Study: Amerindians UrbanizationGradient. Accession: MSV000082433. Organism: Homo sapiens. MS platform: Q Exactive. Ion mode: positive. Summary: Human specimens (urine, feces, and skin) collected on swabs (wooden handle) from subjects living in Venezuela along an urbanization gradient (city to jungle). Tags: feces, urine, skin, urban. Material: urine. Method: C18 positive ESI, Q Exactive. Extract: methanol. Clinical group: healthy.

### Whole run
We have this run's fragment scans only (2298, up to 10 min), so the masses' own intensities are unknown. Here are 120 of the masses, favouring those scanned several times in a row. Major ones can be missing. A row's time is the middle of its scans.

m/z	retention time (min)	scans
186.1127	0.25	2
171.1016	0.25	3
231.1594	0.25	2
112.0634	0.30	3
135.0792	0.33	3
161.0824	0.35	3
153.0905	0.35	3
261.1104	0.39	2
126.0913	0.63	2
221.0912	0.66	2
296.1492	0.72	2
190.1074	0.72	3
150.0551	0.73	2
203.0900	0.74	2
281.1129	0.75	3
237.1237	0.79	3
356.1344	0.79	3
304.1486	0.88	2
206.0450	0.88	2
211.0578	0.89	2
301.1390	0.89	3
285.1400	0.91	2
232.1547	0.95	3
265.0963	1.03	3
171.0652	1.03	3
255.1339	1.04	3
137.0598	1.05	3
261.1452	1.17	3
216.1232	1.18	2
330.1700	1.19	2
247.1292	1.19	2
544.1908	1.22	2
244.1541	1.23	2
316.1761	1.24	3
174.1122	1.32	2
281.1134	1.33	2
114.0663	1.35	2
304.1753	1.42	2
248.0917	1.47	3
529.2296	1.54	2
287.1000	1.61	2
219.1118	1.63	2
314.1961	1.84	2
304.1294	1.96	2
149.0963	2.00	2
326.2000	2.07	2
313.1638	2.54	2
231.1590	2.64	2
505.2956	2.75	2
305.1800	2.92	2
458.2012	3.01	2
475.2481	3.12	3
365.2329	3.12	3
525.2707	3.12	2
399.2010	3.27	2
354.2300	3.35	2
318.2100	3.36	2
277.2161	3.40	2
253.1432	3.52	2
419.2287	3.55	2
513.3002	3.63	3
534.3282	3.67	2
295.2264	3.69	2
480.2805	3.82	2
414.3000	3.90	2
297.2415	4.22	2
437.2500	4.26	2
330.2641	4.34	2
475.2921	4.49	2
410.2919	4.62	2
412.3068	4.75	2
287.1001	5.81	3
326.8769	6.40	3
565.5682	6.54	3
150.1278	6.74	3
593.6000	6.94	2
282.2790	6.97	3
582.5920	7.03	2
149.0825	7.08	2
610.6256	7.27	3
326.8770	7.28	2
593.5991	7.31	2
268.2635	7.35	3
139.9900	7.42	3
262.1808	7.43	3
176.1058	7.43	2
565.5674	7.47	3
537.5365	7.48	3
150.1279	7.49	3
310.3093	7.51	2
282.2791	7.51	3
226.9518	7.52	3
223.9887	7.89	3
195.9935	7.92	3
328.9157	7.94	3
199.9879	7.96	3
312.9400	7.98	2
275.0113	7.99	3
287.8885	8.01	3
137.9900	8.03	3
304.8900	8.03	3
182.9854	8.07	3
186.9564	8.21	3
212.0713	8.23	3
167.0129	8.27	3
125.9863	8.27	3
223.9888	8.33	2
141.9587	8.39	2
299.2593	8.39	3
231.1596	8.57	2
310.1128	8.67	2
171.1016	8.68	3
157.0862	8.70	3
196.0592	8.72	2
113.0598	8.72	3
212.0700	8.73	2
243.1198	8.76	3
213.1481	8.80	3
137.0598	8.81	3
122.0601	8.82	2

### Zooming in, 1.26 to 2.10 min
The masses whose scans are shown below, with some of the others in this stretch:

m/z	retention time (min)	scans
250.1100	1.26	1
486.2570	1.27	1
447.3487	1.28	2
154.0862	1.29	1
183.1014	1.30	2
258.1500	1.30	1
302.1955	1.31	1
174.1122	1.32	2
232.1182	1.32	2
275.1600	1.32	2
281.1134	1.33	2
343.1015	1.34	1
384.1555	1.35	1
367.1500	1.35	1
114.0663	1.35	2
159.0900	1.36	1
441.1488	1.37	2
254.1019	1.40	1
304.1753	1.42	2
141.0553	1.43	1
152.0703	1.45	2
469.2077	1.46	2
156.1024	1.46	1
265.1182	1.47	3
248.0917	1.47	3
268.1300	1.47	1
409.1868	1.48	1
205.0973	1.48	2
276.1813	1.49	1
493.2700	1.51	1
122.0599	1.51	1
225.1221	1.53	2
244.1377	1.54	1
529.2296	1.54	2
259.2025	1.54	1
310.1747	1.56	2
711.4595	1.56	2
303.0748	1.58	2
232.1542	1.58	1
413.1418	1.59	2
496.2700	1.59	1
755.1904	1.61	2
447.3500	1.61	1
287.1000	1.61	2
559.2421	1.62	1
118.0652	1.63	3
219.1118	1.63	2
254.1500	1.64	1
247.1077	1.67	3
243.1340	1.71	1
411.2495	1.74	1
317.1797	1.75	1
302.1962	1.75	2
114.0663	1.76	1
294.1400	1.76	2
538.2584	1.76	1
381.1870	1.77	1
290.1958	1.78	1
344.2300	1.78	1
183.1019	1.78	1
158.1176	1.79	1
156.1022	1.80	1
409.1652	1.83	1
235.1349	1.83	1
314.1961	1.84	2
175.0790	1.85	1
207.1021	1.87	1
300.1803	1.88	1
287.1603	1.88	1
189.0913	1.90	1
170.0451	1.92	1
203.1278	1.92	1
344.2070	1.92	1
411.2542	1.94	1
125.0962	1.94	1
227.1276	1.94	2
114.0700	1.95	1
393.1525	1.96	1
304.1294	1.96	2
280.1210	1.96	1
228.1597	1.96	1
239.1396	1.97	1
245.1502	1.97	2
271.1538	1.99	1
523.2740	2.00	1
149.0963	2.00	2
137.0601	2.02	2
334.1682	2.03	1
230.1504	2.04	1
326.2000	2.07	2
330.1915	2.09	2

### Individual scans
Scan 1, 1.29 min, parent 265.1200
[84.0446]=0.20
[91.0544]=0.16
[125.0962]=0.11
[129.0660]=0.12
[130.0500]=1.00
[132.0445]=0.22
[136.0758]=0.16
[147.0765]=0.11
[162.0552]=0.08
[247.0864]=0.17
Tentative composition C13H17N2O4+.
Peak formulas, by exact mass:
- 84.0446: C4H6NO+
- 91.0544: C7H7+
- 125.0962: C8H13O+
- 129.0660: C5H9N2O2+
- 130.0500: C5H8NO3+
- 132.0445: C8H6NO+
- 136.0758: C8H10NO+
- 147.0765: C5H11N2O3+
- 162.0552: C9H8NO2+

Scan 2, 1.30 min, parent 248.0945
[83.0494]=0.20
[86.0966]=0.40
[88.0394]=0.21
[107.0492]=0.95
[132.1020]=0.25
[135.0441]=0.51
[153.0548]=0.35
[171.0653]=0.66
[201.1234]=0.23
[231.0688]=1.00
The ion is C10H18NO4S+.
Peak formulas, by exact mass:
- 83.0494: C5H7O+
- 107.0492: C7H7O+
- 135.0441: C8H7O2+
- 153.0548: C8H9O3+
- 171.0653: C8H11O4+ loss of C2H7NS
- 231.0688: C10H15O4S+ loss of NH3

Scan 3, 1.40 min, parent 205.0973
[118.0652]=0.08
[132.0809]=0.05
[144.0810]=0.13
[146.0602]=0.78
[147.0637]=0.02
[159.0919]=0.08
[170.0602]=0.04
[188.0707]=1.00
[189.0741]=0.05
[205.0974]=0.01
Neutral formula C11H12N2O2 ([M+H]+); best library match Tryptophan, SMILES NC(Cc1c[nH]c2ccccc12)C(=O)O. Alternative with the same formula: O=C(O)CNCc1c[nH]c2ccccc12. Class: Organoheterocyclic compounds > Indoles and derivatives.
Peak formulas, by exact mass:
- 118.0652: C8H8N+ loss of C3H5NO2
- 132.0809: C9H10N+ loss of C2H3NO2
- 144.0810: C10H10N+ loss of CH3NO2
- 146.0602: C9H8NO+ loss of C2H5NO
- 159.0919: C10H11N2+ loss of CH2O2
- 170.0602: C11H8NO+ loss of H2O + NH3
- 188.0707: C11H10NO2+ loss of NH3
- 205.0974: C11H13N2O2+ (precursor)

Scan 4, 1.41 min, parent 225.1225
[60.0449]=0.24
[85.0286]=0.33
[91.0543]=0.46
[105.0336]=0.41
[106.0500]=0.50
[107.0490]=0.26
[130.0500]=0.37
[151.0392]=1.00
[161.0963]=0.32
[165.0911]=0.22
Ion C11H17N2O3+, likely [M+H]+ of C11H16N2O3; structure open.
Peak formulas, by exact mass:
- 60.0449: C2H6NO+
- 85.0286: C4H5O2+
- 91.0543: C7H7+
- 105.0336: C7H5O+
- 106.0500: C3H8NO3+
- 107.0490: C7H7O+
- 130.0500: C5H8NO3+ loss of C6H9N
- 151.0392: C8H7O3+ loss of C3H10N2
- 165.0911: C10H13O2+ loss of CH4N2O

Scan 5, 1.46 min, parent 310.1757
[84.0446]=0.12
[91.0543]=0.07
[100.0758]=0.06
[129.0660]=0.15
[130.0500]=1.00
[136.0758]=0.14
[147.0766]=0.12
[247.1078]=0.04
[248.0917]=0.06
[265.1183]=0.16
Tentative composition C15H24N3O4+. Likely class: Carboxylic acids and derivatives.
Peak formulas, by exact mass:
- 84.0446: C4H6NO+
- 91.0543: C7H7+
- 100.0758: C5H10NO+
- 129.0660: C5H9N2O2+
- 130.0500: C5H8NO3+
- 136.0758: C8H10NO+
- 147.0766: C5H11N2O3+
- 265.1183: C13H17N2O4+ loss of C2H7N

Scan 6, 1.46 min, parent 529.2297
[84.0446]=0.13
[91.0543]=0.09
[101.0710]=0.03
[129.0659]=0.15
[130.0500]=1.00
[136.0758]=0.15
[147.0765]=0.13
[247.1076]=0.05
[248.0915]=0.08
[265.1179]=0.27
The ion is C26H33N4O8+. Likely class: Carboxylic acids and derivatives.
Peak formulas, by exact mass:
- 84.0446: C4H6NO+
- 91.0543: C7H7+
- 129.0659: C5H9N2O2+
- 130.0500: C5H8NO3+
- 136.0758: C8H10NO+
- 147.0765: C5H11N2O3+
- 247.1076: C13H15N2O3+
- 248.0915: C13H14NO4+
- 265.1179: C13H17N2O4+

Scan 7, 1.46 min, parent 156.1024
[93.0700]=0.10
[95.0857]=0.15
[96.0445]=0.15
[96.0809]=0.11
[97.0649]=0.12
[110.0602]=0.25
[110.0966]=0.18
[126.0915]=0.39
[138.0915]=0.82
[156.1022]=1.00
The ion is C8H14NO2+.
Peak formulas, by exact mass:
- 93.0700: C7H9+ loss of CH5NO2
- 95.0857: C7H11+ loss of CH3NO2
- 96.0445: C5H6NO+ loss of C3H8O
- 96.0809: C6H10N+ loss of C2H4O2
- 97.0649: C6H9O+ loss of C2H5NO
- 110.0602: C6H8NO+ loss of C2H6O
- 110.0966: C7H12N+ loss of CH2O2
- 126.0915: C7H12NO+ loss of CH2O
- 138.0915: C8H12NO+ loss of H2O
- 156.1022: C8H14NO2+ (precursor)

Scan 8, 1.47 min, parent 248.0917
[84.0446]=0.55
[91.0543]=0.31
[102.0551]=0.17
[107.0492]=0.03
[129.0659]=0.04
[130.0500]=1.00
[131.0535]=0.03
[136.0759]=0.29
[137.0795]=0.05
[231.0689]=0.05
The ion is C13H14NO4+. Likely class: Carboxylic acids and derivatives.
Peak formulas, by exact mass:
- 84.0446: C4H6NO+
- 91.0543: C7H7+
- 102.0551: C4H8NO2+
- 130.0500: C5H8NO3+
- 136.0759: C8H10NO+

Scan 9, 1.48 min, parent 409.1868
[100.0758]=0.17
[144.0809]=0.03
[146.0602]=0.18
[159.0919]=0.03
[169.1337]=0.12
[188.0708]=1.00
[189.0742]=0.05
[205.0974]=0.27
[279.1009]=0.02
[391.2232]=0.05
Comes out with scan 3, and together they fit one molecule, C11H12N2O2, as [M+H]+ there and [2M+H]+ here. So this ion is probably C22H25N4O4+.
Peak formulas, by exact mass:
- 100.0758: C5H10NO+
- 146.0602: C9H8NO+
- 169.1337: C9H17N2O+
- 188.0708: C11H10NO2+
- 205.0974: C11H13N2O2+

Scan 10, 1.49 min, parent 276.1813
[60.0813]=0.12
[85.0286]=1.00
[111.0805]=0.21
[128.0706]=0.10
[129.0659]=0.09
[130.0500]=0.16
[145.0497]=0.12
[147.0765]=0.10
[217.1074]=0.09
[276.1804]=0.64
CAR 6:0;O, C13H25NO5, [M+H]+; acylcarnitine by its class-specific fragments.
Peak formulas, by exact mass:
- 60.0813: C3H10N+
- 85.0286: C4H5O2+
- 111.0805: C7H11O+
- 128.0706: C6H10NO2+
- 130.0500: C5H8NO3+
- 145.0497: C6H9O4+
- 217.1074: C10H17O5+ loss of C3H9N
- 276.1804: C13H26NO5+ (precursor)

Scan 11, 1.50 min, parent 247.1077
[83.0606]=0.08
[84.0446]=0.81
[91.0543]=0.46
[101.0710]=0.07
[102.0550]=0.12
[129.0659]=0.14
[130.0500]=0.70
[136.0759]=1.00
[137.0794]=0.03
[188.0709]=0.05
The ion is C13H15N2O3+. Likely class: Carboxylic acids and derivatives.
Peak formulas, by exact mass:
- 83.0606: C4H7N2+
- 84.0446: C4H6NO+
- 91.0543: C7H7+
- 101.0710: C4H9N2O+
- 102.0550: C4H8NO2+
- 129.0659: C5H9N2O2+
- 130.0500: C5H8NO3+
- 136.0759: C8H10NO+
- 188.0709: C11H10NO2+ loss of C2H5NO

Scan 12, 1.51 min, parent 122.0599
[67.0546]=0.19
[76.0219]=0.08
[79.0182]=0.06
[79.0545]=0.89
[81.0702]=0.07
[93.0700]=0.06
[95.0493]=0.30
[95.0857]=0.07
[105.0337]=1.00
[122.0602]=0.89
The ion is C7H8NO+. Likely class: Benzene and substituted derivatives.
Peak formulas, by exact mass:
- 67.0546: C5H7+ loss of C2HNO
- 79.0182: C5H3O+ loss of C2H5N
- 79.0545: C6H7+ loss of HNCO
- 95.0493: C6H7O+ loss of HCN
- 105.0337: C7H5O+ loss of NH3
- 122.0602: C7H8NO+ (precursor)

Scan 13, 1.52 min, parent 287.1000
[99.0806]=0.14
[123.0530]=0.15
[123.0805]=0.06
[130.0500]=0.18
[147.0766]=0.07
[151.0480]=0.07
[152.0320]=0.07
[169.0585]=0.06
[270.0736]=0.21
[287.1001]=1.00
[M+Na]+ of C13H16N2O4; best candidate, uncertain: Phenylacetylglutamine, NC(=O)CCC(NC(=O)Cc1ccccc1)C(=O)O. Likely class: Carboxylic acids and derivatives.
Peak formulas, by exact mass:
- 99.0806: C6H11O+
- 123.0530: C4H8N2NaO+
- 123.0805: C8H11O+
- 130.0500: C5H8NO3+
- 147.0766: C5H11N2O3+
- 151.0480: C5H8N2NaO2+
- 152.0320: C5H7NNaO3+
- 169.0585: C5H10N2NaO3+
- 270.0736: C13H13NNaO4+ loss of NH3
- 287.1001: C13H16N2NaO4+ (precursor)
Candidates for C13H16N2O4 [M+Na]+, with the chance of each:
- Phenylacetylglutamine, NC(=O)CCC(NC(=O)Cc1ccccc1)C(=O)O 65%
- other 35%

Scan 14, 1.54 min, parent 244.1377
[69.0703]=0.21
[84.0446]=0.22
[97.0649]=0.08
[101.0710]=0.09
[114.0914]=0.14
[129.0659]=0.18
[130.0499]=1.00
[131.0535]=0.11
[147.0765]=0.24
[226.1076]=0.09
Tentative composition C11H19N2O4+. The selected precursor is its M+1 isotope peak.

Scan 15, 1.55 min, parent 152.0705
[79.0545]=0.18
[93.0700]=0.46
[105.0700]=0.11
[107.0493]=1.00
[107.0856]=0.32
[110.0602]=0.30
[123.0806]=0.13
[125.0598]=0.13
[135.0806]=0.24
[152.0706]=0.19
Ion C8H10NO2+, likely [M+H]+ of C8H9NO2; structure open.
Peak formulas, by exact mass:
- 79.0545: C6H7+ loss of C2H3NO2
- 93.0700: C7H9+ loss of CHNO2
- 107.0493: C7H7O+ loss of CH3NO
- 110.0602: C6H8NO+ loss of C2H2O
- 125.0598: C7H9O2+ loss of HCN
- 152.0706: C8H10NO2+ (precursor)
Candidates for C8H9NO2 [M+H]+, with the chance of each:
- Acetaminophen, CC(=O)Nc1ccc(O)cc1 19%
- 1,2,3,6-Tetrahydrophthalimide, O=C1NC(=O)C2CC=CCC12 11%
- 2-Acetamidophenol, CC(=O)Nc1ccccc1O 5%
- other 65%

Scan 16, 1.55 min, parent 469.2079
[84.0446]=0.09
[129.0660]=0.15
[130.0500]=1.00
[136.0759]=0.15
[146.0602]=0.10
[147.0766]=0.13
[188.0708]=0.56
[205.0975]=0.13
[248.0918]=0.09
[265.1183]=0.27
Tentative composition C24H29N4O6+. Likely class: Carboxylic acids and derivatives.
Peak formulas, by exact mass:
- 84.0446: C4H6NO+
- 129.0660: C5H9N2O2+
- 130.0500: C5H8NO3+
- 136.0759: C8H10NO+
- 146.0602: C9H8NO+
- 147.0766: C5H11N2O3+
- 188.0708: C11H10NO2+
- 205.0975: C11H13N2O2+
- 248.0918: C13H14NO4+
- 265.1183: C13H17N2O4+

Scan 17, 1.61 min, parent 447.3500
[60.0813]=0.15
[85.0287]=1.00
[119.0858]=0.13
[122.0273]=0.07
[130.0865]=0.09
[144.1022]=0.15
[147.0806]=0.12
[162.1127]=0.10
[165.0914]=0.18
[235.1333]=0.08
Low-mass fragments fit 144.1022 C7H14NO2+, 130.0865 C6H12NO2+, 119.0858 C9H11+, 85.0287 C4H5O2+, 60.0813 C3H10N+. Commonly read as 85.0287 (the acylcarnitine marker), though other structures fit. No formula scored well. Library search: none.

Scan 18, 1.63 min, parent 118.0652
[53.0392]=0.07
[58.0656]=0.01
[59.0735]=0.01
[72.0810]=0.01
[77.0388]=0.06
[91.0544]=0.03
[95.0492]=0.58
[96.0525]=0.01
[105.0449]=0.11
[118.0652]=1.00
Tentative composition C8H8N+.

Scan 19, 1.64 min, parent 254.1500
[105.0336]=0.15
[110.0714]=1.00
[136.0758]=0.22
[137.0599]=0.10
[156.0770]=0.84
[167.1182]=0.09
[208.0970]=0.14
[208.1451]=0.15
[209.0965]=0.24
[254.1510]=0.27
Ion C12H20N3O3+, likely [M+H]+ of C12H19N3O3; structure open. Likely class: Carboxylic acids and derivatives.
Peak formulas, by exact mass:
- 105.0336: C7H5O+
- 110.0714: C5H8N3+
- 136.0758: C8H10NO+
- 137.0599: C8H9O2+
- 156.0770: C6H10N3O2+ loss of C6H10O
- 167.1182: C9H15N2O+ loss of C3H5NO2
- 208.0970: C11H14NO3+ loss of CH6N2
- 208.1451: C11H18N3O+ loss of CH2O2
- 254.1510: C12H20N3O3+ (precursor)

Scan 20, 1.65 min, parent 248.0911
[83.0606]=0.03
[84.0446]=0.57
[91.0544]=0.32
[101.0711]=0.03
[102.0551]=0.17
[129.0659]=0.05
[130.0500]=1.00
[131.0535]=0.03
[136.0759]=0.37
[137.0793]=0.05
[M+H-H2O]+ of C13H15NO5; a weak lead is N-Phenylacetylglutamic acid, O=C(O)CCC(NC(=O)Cc1ccccc1)C(=O)O or something close to it. Likely class: Carboxylic acids and derivatives.
Peak formulas, by exact mass:
- 84.0446: C4H6NO+
- 91.0544: C7H7+
- 102.0551: C4H8NO2+
- 130.0500: C5H8NO3+
- 136.0759: C8H10NO+
Candidates for C13H15NO5 [M+H-H2O]+, with the chance of each:
- N-Phenylacetylglutamic acid, O=C(O)CCC(NC(=O)Cc1ccccc1)C(=O)O 45%
- other 55%

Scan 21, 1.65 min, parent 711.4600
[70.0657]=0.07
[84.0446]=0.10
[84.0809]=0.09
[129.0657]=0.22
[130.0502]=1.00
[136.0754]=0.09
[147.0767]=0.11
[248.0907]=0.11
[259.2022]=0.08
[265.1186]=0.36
Low-mass fragments fit 147.0767 C5H11N2O3+, 130.0502 C5H8NO3+, 129.0657 C5H9N2O2+, 84.0809 C5H10N+, 84.0446 C4H6NO+, 70.0657 C4H8N+. No formula scored well. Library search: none.

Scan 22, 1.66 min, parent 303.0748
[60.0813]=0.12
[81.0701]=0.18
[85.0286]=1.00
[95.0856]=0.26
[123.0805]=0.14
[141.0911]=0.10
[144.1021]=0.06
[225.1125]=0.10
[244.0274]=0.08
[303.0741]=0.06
Comes out with scan 13, and together they fit one molecule, C13H16N2O4, as [M+Na]+ there and [M+K]+ here. [M+K]+ of C13H16N2O4, probably Phenylacetylglutamine, NC(=O)CCC(NC(=O)Cc1ccccc1)C(=O)O. Likely class: Carboxylic acids and derivatives. This ion alone may not settle the call.
Peak formulas, by exact mass:
- 60.0813: C3H10N+
- 81.0701: C6H9+
- 85.0286: C4H5O2+
- 95.0856: C7H11+
- 123.0805: C8H11O+
- 141.0911: C8H13O2+
- 144.1021: C7H14NO2+
- 303.0741: C13H16KN2O4+ (precursor)

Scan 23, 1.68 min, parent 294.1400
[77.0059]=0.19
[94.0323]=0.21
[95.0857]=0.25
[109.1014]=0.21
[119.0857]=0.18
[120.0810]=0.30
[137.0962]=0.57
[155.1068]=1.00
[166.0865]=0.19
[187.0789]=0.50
Tentative composition C12H24NO5S+.
Peak formulas, by exact mass:
- 77.0059: C2H5OS+
- 94.0323: C2H8NOS+
- 95.0857: C7H11+
- 109.1014: C8H13+
- 119.0857: C9H11+
- 120.0810: C8H10N+
- 137.0962: C9H13O+
- 155.1068: C9H15O2+
- 166.0865: C9H12NO2+
- 187.0789: C9H15O2S+

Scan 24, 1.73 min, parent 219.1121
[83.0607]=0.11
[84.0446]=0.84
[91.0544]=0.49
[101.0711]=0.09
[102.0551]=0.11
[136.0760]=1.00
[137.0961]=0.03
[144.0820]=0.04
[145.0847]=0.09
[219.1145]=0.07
Ion C12H15N2O2+, likely [M+H]+ of C12H14N2O2; structure open.
Peak formulas, by exact mass:
- 83.0607: C4H7N2+
- 84.0446: C4H6NO+
- 91.0544: C7H7+
- 101.0711: C4H9N2O+
- 102.0551: C4H8NO2+
- 136.0760: C8H10NO+ loss of C4H5NO
- 219.1145: C12H15N2O2+ (precursor)

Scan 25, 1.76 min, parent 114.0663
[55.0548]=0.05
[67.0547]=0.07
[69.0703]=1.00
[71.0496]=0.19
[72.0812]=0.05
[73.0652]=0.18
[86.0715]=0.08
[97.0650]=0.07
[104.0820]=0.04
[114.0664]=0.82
Tentative composition C4H8N3O+. The call may need more than this one scan. Some main peaks are unassigned, so the spectrum may be mixed.

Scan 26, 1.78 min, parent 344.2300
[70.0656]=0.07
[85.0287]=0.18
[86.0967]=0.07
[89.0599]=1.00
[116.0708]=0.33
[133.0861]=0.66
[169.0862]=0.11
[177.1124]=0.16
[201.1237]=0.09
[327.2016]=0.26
The ion is C14H34NO8+. Likely class: Organooxygen compounds.
Peak formulas, by exact mass:
- 85.0287: C4H5O2+
- 89.0599: C4H9O2+
- 133.0861: C6H13O3+
- 169.0862: C9H13O3+
- 177.1124: C8H17O4+
- 327.2016: C14H31O8+ loss of NH3

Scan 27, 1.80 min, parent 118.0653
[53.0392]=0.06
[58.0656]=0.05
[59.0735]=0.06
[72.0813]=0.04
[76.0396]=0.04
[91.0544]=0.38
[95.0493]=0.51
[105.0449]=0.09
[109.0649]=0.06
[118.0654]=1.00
The ion is C8H8N+.

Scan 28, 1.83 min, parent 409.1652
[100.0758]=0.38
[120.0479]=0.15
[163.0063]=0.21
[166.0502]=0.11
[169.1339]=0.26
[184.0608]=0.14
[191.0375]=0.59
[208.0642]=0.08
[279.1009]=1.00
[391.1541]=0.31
Ion C16H29N2O8S+, likely [M+H]+ of C16H28N2O8S; structure open.
Peak formulas, by exact mass:
- 100.0758: C5H10NO+
- 120.0479: C4H10NOS+
- 163.0063: C5H7O4S+
- 166.0502: C8H8NO3+
- 169.1339: C9H17N2O+
- 184.0608: C8H10NO4+
- 191.0375: C7H11O4S+
- 208.0642: C7H14NO4S+
- 279.1009: C10H19N2O5S+
- 391.1541: C16H27N2O7S+ loss of H2O

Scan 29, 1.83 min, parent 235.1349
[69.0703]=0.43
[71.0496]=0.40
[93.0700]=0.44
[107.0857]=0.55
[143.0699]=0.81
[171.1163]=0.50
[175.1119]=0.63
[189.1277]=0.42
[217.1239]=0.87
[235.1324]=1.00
The ion is C14H19O3+.
Peak formulas, by exact mass:
- 69.0703: C5H9+
- 71.0496: C4H7O+
- 93.0700: C7H9+
- 107.0857: C8H11+
- 143.0699: C7H11O3+ loss of C7H8
- 171.1163: C13H15+ loss of CH2O2 + H2O
- 175.1119: C12H15O+ loss of C2H4O2
- 189.1277: C13H17O+ loss of CH2O2
- 235.1324: C14H19O3+ (precursor)

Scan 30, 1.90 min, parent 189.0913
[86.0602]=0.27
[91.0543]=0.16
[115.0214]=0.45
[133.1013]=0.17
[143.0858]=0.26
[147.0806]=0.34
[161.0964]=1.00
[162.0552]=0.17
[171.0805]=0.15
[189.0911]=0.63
The ion is C12H13O2+.
Peak formulas, by exact mass:
- 91.0543: C7H7+ loss of C5H6O2
- 133.1013: C10H13+ loss of C2O2
- 143.0858: C11H11+ loss of CH2O2
- 147.0806: C10H11O+ loss of C2H2O
- 161.0964: C11H13O+ loss of CO
- 171.0805: C12H11O+ loss of H2O
- 189.0911: C12H13O2+ (precursor)
Candidates for C12H14O3 [M+H-H2O]+, with the chance of each:
- 7-(5-oxocyclopenten-1-yl)hept-5-ynoic acid, O=C(O)CCCC#CCC1=CCCC1=O 9%
- other 91%

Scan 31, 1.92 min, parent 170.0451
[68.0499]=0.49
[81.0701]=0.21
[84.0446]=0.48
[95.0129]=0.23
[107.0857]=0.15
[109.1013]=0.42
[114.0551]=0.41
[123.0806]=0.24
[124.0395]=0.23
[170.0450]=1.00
The ion is C7H8NO4+.
Peak formulas, by exact mass:
- 68.0499: C4H6N+
- 84.0446: C4H6NO+ loss of C3H2O3
- 95.0129: C5H3O2+ loss of C2H5NO2
- 114.0551: C5H8NO2+ loss of C2O2
- 124.0395: C6H6NO2+ loss of CH2O2
- 170.0450: C7H8NO4+ (precursor)

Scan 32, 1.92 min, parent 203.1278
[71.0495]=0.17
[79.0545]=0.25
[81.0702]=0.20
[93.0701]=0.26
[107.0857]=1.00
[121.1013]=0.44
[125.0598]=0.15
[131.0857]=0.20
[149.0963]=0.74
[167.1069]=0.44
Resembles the [M+H]+ spectrum of 10-Hydroxydecanoic acid (O=C(O)CCCCCCCCCO, m/z 189.1485); the precursor differs by +O -H2. So [M+H]+ of C10H18O4. The formula is firmer than the structure.
Peak formulas, by exact mass:
- 71.0495: C4H7O+
- 79.0545: C6H7+
- 81.0702: C6H9+
- 93.0701: C7H9+
- 107.0857: C8H11+
- 125.0598: C7H9O2+
- 149.0963: C10H13O+ loss of 3 H2O
- 167.1069: C10H15O2+ loss of 2 H2O

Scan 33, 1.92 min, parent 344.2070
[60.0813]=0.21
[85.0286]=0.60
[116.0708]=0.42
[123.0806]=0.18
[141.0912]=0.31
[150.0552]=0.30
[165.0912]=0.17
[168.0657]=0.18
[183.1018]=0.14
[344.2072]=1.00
Fragments are those of a acylcarnitine. Mass fits CAR 10:2;O2, C17H29NO6, as [M+H]+. Only the carbons, unsaturation and extra oxygens of the chain are known.
Peak formulas, by exact mass:
- 60.0813: C3H10N+
- 85.0286: C4H5O2+
- 116.0708: C5H10NO2+
- 123.0806: C8H11O+
- 141.0912: C8H13O2+
- 150.0552: C8H8NO2+
- 165.0912: C10H13O2+
- 168.0657: C8H10NO3+
- 183.1018: C10H15O3+
- 344.2072: C17H30NO6+ (precursor)

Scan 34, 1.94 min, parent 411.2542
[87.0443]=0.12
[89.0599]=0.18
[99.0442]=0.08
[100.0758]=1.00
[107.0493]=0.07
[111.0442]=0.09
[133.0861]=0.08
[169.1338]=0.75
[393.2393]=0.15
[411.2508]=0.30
Low-mass fragments fit 107.0493 C7H7O+, 99.0442 C5H7O2+, 89.0599 C4H9O2+, 87.0443 C4H7O2+. Commonly read as 89.0599 (polyethylene glycol unit), though other structures fit. No formula scored well. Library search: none.

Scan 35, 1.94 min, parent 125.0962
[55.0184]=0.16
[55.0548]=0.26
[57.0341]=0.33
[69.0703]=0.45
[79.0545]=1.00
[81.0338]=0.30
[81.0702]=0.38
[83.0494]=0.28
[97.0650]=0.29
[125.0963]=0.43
The ion is C8H13O+.
Peak formulas, by exact mass:
- 55.0184: C3H3O+ loss of C5H10
- 55.0548: C4H7+ loss of C4H6O
- 57.0341: C3H5O+ loss of C5H8
- 69.0703: C5H9+ loss of C3H4O
- 79.0545: C6H7+ loss of C2H6O
- 81.0338: C5H5O+ loss of C3H8
- 81.0702: C6H9+ loss of C2H4O
- 83.0494: C5H7O+ loss of C3H6
- 97.0650: C6H9O+ loss of C2H4
- 125.0963: C8H13O+ (precursor)

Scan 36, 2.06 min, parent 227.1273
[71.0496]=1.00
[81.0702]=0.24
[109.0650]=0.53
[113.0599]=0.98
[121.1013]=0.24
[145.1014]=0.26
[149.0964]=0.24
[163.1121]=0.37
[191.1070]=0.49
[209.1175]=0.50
The ion is C12H19O4+.
Peak formulas, by exact mass:
- 71.0496: C4H7O+
- 81.0702: C6H9+
- 109.0650: C7H9O+
- 113.0599: C6H9O2+
- 121.1013: C9H13+
- 145.1014: C11H13+
- 149.0964: C10H13O+ loss of C2H6O3
- 163.1121: C11H15O+ loss of CH2O2 + H2O
- 191.1070: C12H15O2+ loss of 2 H2O
- 209.1175: C12H17O3+ loss of H2O

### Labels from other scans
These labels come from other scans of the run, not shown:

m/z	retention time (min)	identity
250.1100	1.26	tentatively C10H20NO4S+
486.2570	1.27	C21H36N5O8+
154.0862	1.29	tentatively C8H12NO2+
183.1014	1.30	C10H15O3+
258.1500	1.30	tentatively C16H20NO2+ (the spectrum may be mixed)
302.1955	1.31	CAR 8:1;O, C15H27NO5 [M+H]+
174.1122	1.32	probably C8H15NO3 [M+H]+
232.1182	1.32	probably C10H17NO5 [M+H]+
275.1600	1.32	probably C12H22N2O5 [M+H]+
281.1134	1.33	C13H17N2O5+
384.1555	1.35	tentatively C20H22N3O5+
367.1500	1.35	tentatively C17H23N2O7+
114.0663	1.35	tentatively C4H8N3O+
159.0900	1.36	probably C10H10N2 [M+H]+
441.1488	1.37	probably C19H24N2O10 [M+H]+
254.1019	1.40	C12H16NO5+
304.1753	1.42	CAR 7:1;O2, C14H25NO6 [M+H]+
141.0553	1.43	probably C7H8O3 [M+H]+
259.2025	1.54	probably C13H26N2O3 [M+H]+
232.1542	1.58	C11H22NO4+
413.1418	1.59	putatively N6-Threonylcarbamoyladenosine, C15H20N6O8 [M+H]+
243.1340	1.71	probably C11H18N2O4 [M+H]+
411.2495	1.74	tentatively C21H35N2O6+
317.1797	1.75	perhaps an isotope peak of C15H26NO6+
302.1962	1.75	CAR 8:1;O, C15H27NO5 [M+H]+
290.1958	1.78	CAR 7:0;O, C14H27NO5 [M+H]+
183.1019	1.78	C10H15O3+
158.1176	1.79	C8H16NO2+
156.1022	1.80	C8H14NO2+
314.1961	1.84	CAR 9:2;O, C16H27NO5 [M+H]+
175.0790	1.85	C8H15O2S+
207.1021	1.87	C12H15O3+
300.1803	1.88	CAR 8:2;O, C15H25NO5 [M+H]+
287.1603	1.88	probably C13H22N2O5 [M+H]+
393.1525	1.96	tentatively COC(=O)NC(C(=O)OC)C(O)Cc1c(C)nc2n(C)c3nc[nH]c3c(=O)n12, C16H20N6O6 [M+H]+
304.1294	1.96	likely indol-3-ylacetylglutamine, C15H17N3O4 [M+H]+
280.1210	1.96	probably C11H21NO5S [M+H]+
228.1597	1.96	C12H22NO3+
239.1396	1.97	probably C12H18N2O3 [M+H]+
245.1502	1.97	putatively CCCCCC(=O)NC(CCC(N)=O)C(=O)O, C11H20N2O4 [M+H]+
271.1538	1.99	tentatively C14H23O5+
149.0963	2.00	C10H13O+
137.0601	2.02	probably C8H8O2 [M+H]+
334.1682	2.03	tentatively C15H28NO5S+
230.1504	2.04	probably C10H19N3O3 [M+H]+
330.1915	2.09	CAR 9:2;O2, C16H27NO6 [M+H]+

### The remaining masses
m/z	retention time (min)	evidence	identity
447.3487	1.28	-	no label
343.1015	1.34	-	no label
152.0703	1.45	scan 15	probably C8H9NO2 [M+H]+
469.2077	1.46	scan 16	tentatively C24H29N4O6+
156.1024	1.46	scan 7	C8H14NO2+
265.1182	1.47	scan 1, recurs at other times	tentatively C13H17N2O4+ (perhaps background, or a peak's tail)
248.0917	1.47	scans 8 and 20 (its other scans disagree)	tentatively N-Phenylacetylglutamic acid or an isomer, C13H15NO5 [M+H-H2O]+
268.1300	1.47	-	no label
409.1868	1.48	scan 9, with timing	probably [2M+H]+ of the molecule that gives 205.0973 (putatively Tryptophan or an isomer)
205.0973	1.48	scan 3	putatively Tryptophan or an isomer, C11H12N2O2 [M+H]+
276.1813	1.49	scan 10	CAR 6:0;O, C13H25NO5 [M+H]+
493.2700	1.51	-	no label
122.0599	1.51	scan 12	C7H8NO+
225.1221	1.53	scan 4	probably C11H16N2O3 [M+H]+
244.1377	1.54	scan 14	perhaps an isotope peak of C11H19N2O4+
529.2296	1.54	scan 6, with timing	probably [2M+H]+ of the molecule that gives 303.0748 (likely Phenylacetylglutamine)
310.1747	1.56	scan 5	tentatively C15H24N3O4+
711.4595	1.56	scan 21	no label
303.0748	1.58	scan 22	likely Phenylacetylglutamine, C13H16N2O4 [M+K]+
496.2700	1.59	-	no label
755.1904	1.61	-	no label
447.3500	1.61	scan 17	no label
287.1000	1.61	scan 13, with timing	probably [M+Na]+ of the molecule that gives 303.0748 (likely Phenylacetylglutamine)
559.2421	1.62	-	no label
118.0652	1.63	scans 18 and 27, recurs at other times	tentatively C8H8N+ (perhaps background, or a peak's tail)
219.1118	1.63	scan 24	probably C12H14N2O2 [M+H]+
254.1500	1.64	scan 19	probably C12H19N3O3 [M+H]+
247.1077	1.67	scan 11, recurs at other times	C13H15N2O3+ (perhaps background, or a peak's tail)
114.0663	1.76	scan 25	tentatively C4H8N3O+ (the spectrum may be mixed)
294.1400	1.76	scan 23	tentatively C12H24NO5S+
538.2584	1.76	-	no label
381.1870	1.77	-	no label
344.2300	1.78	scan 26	C14H34NO8+
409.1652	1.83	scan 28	probably C16H28N2O8S [M+H]+
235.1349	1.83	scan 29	C14H19O3+
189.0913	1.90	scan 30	C12H13O2+
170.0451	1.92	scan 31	C7H8NO4+
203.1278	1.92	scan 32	probably C10H18O4 [M+H]+
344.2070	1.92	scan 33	CAR 10:2;O2, C17H29NO6 [M+H]+
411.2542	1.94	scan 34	no label
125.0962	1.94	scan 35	C8H13O+
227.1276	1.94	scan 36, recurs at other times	C12H19O4+ (perhaps background, or a peak's tail)
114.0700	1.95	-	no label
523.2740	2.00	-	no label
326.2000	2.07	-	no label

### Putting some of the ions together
- At 1.48 min, 2 masses probably come from one molecule, putatively Tryptophan or an isomer (C11H12N2O2): 205.0973 [M+H]+ and 409.1868 [2M+H]+.
- At 1.58 min, 3 masses probably come from one molecule, likely Phenylacetylglutamine (C13H16N2O4): 303.0748 [M+K]+, 287.1000 [M+Na]+ and 529.2296 [2M+H]+.